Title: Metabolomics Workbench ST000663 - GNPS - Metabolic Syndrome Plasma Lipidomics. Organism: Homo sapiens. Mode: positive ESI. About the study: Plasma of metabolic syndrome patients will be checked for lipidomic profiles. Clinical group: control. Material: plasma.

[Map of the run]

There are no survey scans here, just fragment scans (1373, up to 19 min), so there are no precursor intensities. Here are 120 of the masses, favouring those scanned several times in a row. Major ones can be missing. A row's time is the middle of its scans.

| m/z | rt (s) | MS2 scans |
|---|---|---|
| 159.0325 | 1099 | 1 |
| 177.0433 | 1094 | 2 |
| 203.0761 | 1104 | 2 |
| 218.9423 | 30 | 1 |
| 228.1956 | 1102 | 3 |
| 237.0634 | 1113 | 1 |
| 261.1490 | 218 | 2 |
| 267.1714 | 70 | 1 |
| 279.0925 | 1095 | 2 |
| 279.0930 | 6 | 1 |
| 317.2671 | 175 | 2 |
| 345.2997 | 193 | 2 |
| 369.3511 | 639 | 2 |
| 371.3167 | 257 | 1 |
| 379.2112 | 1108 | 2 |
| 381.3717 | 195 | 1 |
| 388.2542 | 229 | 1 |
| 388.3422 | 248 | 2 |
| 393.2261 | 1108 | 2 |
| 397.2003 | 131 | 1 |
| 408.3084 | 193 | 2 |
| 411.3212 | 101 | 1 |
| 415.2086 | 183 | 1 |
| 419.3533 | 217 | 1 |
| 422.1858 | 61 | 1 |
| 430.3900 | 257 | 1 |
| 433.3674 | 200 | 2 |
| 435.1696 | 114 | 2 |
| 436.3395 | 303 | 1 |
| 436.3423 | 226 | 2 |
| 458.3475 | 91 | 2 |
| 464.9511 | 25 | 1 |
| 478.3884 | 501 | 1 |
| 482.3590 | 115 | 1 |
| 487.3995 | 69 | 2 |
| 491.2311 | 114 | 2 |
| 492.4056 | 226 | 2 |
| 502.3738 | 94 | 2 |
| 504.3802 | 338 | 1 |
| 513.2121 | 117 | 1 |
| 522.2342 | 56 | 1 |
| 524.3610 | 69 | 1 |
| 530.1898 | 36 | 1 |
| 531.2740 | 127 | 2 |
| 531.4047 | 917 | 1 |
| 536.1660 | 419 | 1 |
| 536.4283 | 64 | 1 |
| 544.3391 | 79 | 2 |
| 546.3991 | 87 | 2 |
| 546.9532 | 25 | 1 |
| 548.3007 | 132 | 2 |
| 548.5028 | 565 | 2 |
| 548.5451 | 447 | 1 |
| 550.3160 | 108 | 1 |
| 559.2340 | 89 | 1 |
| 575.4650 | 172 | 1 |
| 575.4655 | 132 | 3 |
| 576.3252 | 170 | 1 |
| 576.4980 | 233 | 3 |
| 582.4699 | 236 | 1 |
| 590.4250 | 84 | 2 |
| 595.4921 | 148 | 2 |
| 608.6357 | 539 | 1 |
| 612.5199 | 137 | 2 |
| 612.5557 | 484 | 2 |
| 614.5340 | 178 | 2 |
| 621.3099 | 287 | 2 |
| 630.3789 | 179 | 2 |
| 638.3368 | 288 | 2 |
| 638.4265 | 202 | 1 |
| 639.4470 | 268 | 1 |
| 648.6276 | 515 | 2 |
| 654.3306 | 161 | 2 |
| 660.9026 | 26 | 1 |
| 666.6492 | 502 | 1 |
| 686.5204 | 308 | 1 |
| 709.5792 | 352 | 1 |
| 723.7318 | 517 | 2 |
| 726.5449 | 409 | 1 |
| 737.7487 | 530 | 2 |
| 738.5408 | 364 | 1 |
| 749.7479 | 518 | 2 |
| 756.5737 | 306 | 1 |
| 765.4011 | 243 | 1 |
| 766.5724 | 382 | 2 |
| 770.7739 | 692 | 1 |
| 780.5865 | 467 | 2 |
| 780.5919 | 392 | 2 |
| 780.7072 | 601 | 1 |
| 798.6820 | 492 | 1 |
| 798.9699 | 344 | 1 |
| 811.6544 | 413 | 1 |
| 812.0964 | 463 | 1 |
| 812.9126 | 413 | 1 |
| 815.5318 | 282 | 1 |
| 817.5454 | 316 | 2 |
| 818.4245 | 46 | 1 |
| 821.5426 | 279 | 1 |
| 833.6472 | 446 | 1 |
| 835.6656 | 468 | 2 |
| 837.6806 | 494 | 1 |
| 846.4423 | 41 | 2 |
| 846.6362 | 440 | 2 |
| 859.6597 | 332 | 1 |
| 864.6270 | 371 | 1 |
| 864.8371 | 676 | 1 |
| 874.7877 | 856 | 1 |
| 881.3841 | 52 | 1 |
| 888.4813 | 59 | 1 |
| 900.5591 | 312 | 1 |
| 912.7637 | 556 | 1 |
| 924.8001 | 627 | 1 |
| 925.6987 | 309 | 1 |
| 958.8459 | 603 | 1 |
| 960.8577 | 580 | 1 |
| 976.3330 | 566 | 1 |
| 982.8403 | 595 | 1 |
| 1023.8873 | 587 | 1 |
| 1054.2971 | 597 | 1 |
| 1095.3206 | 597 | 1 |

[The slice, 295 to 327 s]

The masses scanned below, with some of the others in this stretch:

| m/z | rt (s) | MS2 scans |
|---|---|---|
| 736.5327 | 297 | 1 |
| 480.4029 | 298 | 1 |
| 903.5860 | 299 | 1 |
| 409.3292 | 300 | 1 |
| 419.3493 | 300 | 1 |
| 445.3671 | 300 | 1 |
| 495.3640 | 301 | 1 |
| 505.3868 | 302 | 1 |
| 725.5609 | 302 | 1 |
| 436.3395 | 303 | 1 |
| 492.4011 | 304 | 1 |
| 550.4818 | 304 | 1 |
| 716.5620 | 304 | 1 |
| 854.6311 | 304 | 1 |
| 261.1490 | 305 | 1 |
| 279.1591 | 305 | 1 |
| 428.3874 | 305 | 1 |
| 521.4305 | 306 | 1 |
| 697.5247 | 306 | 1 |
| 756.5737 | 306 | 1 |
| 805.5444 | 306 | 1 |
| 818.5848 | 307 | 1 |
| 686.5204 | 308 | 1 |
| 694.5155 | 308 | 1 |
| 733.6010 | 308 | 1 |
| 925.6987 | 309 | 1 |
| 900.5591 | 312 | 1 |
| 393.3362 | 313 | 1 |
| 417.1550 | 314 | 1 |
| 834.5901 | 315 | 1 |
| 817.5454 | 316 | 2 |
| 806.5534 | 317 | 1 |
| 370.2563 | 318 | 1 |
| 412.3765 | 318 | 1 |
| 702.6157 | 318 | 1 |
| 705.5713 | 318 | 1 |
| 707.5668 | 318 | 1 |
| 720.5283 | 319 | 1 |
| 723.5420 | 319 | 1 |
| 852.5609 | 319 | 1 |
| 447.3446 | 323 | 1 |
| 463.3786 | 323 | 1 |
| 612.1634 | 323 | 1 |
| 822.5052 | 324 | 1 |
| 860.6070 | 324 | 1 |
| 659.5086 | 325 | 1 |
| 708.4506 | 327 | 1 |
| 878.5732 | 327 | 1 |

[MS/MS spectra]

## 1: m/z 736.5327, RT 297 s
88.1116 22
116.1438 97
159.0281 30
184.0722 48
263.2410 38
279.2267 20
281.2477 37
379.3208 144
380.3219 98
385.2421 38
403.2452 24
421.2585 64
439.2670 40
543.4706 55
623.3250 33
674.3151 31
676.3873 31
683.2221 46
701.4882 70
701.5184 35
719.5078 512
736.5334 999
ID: Ion formula probably C42H74NO9+.
Fragment ions:
159.0281 = C6H7O5+
281.2477 = C18H33O2+
379.3208 = C24H43O3+
385.2421 = C17H37O9+
403.2452 = C31H31+
421.2585 = C24H37O6+
439.2670 = C24H39O7+
719.5078 = C42H71O9+ (NH3 lost)
736.5334 = C42H74NO9+ precursor

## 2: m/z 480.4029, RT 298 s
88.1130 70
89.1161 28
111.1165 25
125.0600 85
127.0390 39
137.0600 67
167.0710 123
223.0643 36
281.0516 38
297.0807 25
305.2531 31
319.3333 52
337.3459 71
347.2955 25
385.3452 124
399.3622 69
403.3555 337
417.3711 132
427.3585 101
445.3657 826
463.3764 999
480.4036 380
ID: The ion is C29H54NO4+.
Fragment ions:
125.0600 = C7H9O2+
137.0600 = C8H9O2+
167.0710 = C9H11O3+
337.3459 = C23H45O+
385.3452 = C27H45O+
399.3622 = C28H47O+
403.3555 = C27H47O2+ (C2H7NO2 lost)
417.3711 = C28H49O2+ (CH5NO2 lost)
427.3585 = C29H47O2+ (2 H2O + NH3 lost)
445.3657 = C29H49O3+ (H2O + NH3 lost)
463.3764 = C29H51O4+ (NH3 lost)
480.4036 = C29H54NO4+ precursor

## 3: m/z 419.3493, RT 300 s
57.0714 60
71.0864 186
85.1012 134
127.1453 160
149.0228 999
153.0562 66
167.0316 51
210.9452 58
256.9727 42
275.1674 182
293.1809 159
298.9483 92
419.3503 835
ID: Small ions: 85.1012 C6H13+, 71.0864 C5H11+. No confident formula. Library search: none.

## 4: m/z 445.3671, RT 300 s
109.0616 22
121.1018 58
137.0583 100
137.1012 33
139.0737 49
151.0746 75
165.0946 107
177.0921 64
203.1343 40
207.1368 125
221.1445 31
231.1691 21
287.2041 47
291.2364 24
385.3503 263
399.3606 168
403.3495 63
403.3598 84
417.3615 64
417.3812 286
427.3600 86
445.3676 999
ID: The ion is C29H49O3+. A better scan would help confirm this.

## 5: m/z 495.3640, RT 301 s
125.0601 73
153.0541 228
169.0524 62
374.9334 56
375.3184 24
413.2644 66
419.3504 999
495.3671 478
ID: Formula candidates: C24H51N2O8+ 0.33. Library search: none.

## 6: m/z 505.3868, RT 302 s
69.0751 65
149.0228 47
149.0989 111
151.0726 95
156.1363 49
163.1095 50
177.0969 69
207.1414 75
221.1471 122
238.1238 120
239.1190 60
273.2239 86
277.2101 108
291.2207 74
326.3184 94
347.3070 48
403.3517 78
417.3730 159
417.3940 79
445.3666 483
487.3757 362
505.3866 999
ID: Ion formula probably C31H53O5+. A better scan would help confirm this.

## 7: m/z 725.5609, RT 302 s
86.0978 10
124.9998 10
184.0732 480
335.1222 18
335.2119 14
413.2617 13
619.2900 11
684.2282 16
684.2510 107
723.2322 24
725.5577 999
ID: Likely the lipid SM 36:4;O2 (C41H77N2O6P, [M+H]+).
Fragment ions:
184.0732 = C5H15NO4P+
725.5577 = C41H78N2O6P+ precursor

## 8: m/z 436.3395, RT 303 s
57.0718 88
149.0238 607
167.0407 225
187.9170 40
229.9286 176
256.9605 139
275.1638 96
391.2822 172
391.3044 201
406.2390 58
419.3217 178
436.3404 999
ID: The ion is C26H46NO4+. A better scan would help confirm this.

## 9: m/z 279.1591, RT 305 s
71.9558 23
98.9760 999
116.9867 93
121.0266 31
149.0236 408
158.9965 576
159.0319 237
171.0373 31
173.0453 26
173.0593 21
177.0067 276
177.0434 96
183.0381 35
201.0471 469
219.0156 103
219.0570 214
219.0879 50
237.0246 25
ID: Likely calcium adduct ion: CaC10H27N2O4+.

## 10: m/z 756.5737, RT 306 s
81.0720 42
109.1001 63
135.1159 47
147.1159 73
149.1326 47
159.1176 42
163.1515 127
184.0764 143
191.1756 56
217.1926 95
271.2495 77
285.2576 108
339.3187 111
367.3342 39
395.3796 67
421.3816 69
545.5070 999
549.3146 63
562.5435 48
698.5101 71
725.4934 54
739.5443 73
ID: Ion formula probably C46H78NO7+. A better scan would help confirm this.
Fragment ions:
149.1326 = C11H17+
159.1176 = C12H15+
184.0764 = C12H10NO+
285.2576 = C21H33+
421.3816 = C31H49+
545.5070 = C40H65+

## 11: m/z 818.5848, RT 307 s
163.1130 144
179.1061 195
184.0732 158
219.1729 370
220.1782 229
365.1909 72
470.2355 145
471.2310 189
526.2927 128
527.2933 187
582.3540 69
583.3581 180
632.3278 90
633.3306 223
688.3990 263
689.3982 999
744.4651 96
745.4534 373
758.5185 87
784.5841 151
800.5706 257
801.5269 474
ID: Ion formula probably C44H85NO10P+. A better scan would help confirm this.

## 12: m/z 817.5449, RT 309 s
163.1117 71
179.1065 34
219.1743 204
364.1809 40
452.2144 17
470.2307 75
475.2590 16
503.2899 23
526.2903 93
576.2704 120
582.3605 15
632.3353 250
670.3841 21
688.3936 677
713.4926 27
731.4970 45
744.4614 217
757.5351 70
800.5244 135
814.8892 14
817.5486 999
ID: Ion formula probably C48H73N4O7+. A better scan would help confirm this.
Fragment ions:
163.1117 = C11H15O+
179.1065 = C11H15O2+
219.1743 = C15H23O+
364.1809 = C25H22N3+
526.2903 = C29H40N3O6+
576.2704 = C32H38N3O7+
632.3353 = C36H46N3O7+
688.3936 = C40H54N3O7+
731.4970 = C45H67N2O6+ (C3H6N2O lost)
744.4614 = C44H62N3O7+ (C4H11N lost)
757.5351 = C47H71N3O5+•
800.5244 = C48H70N3O7+ (NH3 lost)
817.5486 = C48H73N4O7+ precursor

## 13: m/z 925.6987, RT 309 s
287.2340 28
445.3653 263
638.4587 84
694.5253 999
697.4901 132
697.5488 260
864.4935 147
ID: Ion formula probably C52H98N2O9P+.

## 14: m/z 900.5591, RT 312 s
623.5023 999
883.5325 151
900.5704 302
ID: C47H83NO13P+; most likely C47H79O13P as [M+NH4]+. No structure assigned. Class: Glycerophospholipids.
Fragment ions:
883.5325 = C47H80O13P+ (NH3 lost)
900.5704 = C47H83NO13P+ precursor

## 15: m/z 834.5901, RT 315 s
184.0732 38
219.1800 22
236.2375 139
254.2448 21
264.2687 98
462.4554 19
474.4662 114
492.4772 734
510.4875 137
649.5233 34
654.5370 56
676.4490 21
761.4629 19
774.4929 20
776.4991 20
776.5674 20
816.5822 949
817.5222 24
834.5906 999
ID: Tentatively the lipid Hex2Cer 32:1;O2 (C44H83NO13, [M+H]+).
Fragment ions:
236.2375 = C16H30N+
264.2687 = C18H34N+
474.4662 = C32H60NO+
492.4772 = C32H62NO2+
510.4875 = C32H64NO3+
816.5822 = C44H82NO12+ (H2O lost)
834.5906 = C44H84NO13+ precursor

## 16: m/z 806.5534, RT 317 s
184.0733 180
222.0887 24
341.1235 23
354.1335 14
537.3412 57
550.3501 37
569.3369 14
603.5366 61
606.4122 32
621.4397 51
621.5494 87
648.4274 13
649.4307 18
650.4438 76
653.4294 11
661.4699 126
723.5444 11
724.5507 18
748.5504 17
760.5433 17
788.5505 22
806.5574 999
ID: Ion formula probably C42H81NO11P+.
Fragment ions:
184.0733 = C5H15NO4P+
222.0887 = C8H17NO4P+
341.1235 = C16H21O8+
550.3501 = C27H53NO8P+
603.5366 = C39H71O4+
606.4122 = C31H61NO8P+
621.5494 = C39H73O5+
648.4274 = C33H63NO9P+
650.4438 = C33H65NO9P+
724.5507 = C38H79NO9P+ (C4H2O2 lost)
748.5504 = C40H79NO9P+ (C2H2O2 lost)
806.5574 = C42H81NO11P+ precursor

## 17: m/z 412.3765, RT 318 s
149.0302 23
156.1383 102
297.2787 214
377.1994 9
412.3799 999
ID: Ion formula probably C25H50NO3+. A better scan would help confirm this.
Fragment ions:
156.1383 = C9H18NO+
297.2787 = C19H37O2+
412.3799 = C25H50NO3+ precursor

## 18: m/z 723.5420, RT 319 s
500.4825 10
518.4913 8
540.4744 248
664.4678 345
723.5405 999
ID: Tentatively the lipid SM 34:2;O2 (C39H77N2O6P, [M+Na]+).
Fragment ions:
540.4744 = C34H63NNaO2+
664.4678 = C36H68NNaO6P+ (C3H9N lost)
723.5405 = C39H77N2NaO6P+ precursor

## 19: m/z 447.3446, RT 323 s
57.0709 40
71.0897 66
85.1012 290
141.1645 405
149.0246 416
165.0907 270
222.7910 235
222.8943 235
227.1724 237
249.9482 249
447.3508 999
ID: Ion formula probably C28H47O4+.
Fragment ions:
57.0709 = C4H9+
85.1012 = C6H13+
141.1645 = C10H21+
149.0246 = C8H5O3+
165.0907 = C10H13O2+
447.3508 = C28H47O4+ precursor

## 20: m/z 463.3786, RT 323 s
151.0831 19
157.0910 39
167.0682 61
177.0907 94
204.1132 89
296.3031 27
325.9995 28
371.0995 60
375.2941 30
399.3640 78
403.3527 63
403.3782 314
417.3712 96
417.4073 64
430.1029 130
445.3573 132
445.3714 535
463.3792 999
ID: Ion formula probably C29H51O4+.

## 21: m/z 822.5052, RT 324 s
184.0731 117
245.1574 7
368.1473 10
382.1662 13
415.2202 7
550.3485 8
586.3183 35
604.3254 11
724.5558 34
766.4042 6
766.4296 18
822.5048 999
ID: Fragments are those of a phosphatidylcholine. Mass fits PC 40:12, C48H72NO8P, as [M+H]+.
Fragment ions:
184.0731 = C5H15NO4P+
382.1662 = C22H24NO5+
822.5048 = C48H73NO8P+ precursor

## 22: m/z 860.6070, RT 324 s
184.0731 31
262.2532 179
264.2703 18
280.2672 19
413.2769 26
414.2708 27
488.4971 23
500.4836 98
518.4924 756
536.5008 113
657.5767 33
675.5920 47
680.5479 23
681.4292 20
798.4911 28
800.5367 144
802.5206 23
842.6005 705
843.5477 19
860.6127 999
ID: Tentatively the lipid Hex2Cer 34:2;O2 (C46H85NO13, [M+H]+).
Fragment ions:
262.2532 = C18H32N+
500.4836 = C34H62NO+
518.4924 = C34H64NO2+
675.5920 = C43H79O5+
842.6005 = C46H84NO12+ (H2O lost)
860.6127 = C46H86NO13+ precursor

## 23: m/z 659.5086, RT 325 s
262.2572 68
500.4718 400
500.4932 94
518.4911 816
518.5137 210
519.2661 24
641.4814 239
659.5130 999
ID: Likely the lipid PE-Cer 34:2;O2 (C36H71N2O6P, [M+H]+).
Fragment ions:
518.4911 = C34H64NO2+
641.4814 = C36H68NO6P+•
659.5130 = C36H72N2O6P+ precursor

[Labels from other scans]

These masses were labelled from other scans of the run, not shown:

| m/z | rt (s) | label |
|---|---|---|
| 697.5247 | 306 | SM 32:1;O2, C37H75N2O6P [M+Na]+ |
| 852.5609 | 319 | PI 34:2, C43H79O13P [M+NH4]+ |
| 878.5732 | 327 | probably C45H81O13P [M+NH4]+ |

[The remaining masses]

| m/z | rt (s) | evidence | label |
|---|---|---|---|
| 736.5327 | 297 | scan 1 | tentatively C42H74NO9+ |
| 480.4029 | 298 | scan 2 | C29H54NO4+ |
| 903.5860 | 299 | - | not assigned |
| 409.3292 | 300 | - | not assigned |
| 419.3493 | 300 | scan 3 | not assigned |
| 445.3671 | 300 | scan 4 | probably C29H49O3+ |
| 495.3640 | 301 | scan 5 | not assigned |
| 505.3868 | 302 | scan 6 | tentatively C31H53O5+ |
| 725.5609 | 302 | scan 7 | likely SM 36:4;O2, C41H77N2O6P [M+H]+ |
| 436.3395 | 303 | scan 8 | probably C26H46NO4+ |
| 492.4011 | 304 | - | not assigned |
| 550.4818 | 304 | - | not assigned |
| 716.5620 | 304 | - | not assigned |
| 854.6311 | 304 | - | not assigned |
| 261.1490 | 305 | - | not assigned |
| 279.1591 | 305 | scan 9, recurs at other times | probably a calcium adduct ion (perhaps background, or a peak's tail) |
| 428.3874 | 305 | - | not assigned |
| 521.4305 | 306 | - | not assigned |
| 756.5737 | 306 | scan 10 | tentatively C46H78NO7+ |
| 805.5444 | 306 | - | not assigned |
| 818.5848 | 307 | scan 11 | tentatively C44H85NO10P+ |
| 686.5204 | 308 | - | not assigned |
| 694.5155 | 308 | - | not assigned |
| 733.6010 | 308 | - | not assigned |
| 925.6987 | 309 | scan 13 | tentatively C52H98N2O9P+ |
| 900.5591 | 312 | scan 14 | probably C47H79O13P [M+NH4]+ |
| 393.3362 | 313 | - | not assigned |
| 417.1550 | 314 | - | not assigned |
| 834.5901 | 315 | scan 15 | tentatively Hex2Cer 32:1;O2, C44H83NO13 [M+H]+ |
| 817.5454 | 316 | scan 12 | tentatively C48H73N4O7+ |
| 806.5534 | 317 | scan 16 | tentatively C42H81NO11P+ |
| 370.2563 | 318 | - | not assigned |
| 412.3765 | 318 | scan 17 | tentatively C25H50NO3+ |
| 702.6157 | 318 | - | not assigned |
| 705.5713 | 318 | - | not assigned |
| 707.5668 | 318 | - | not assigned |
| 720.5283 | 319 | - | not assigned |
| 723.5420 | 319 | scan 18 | tentatively SM 34:2;O2, C39H77N2O6P [M+Na]+ |
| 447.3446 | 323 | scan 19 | tentatively C28H47O4+ |
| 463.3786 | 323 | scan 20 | tentatively C29H51O4+ |
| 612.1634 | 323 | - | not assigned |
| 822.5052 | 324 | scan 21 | PC 40:12, C48H72NO8P [M+H]+ |
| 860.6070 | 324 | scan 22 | tentatively Hex2Cer 34:2;O2, C46H85NO13 [M+H]+ |
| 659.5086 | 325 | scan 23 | likely PE-Cer 34:2;O2, C36H71N2O6P [M+H]+ |
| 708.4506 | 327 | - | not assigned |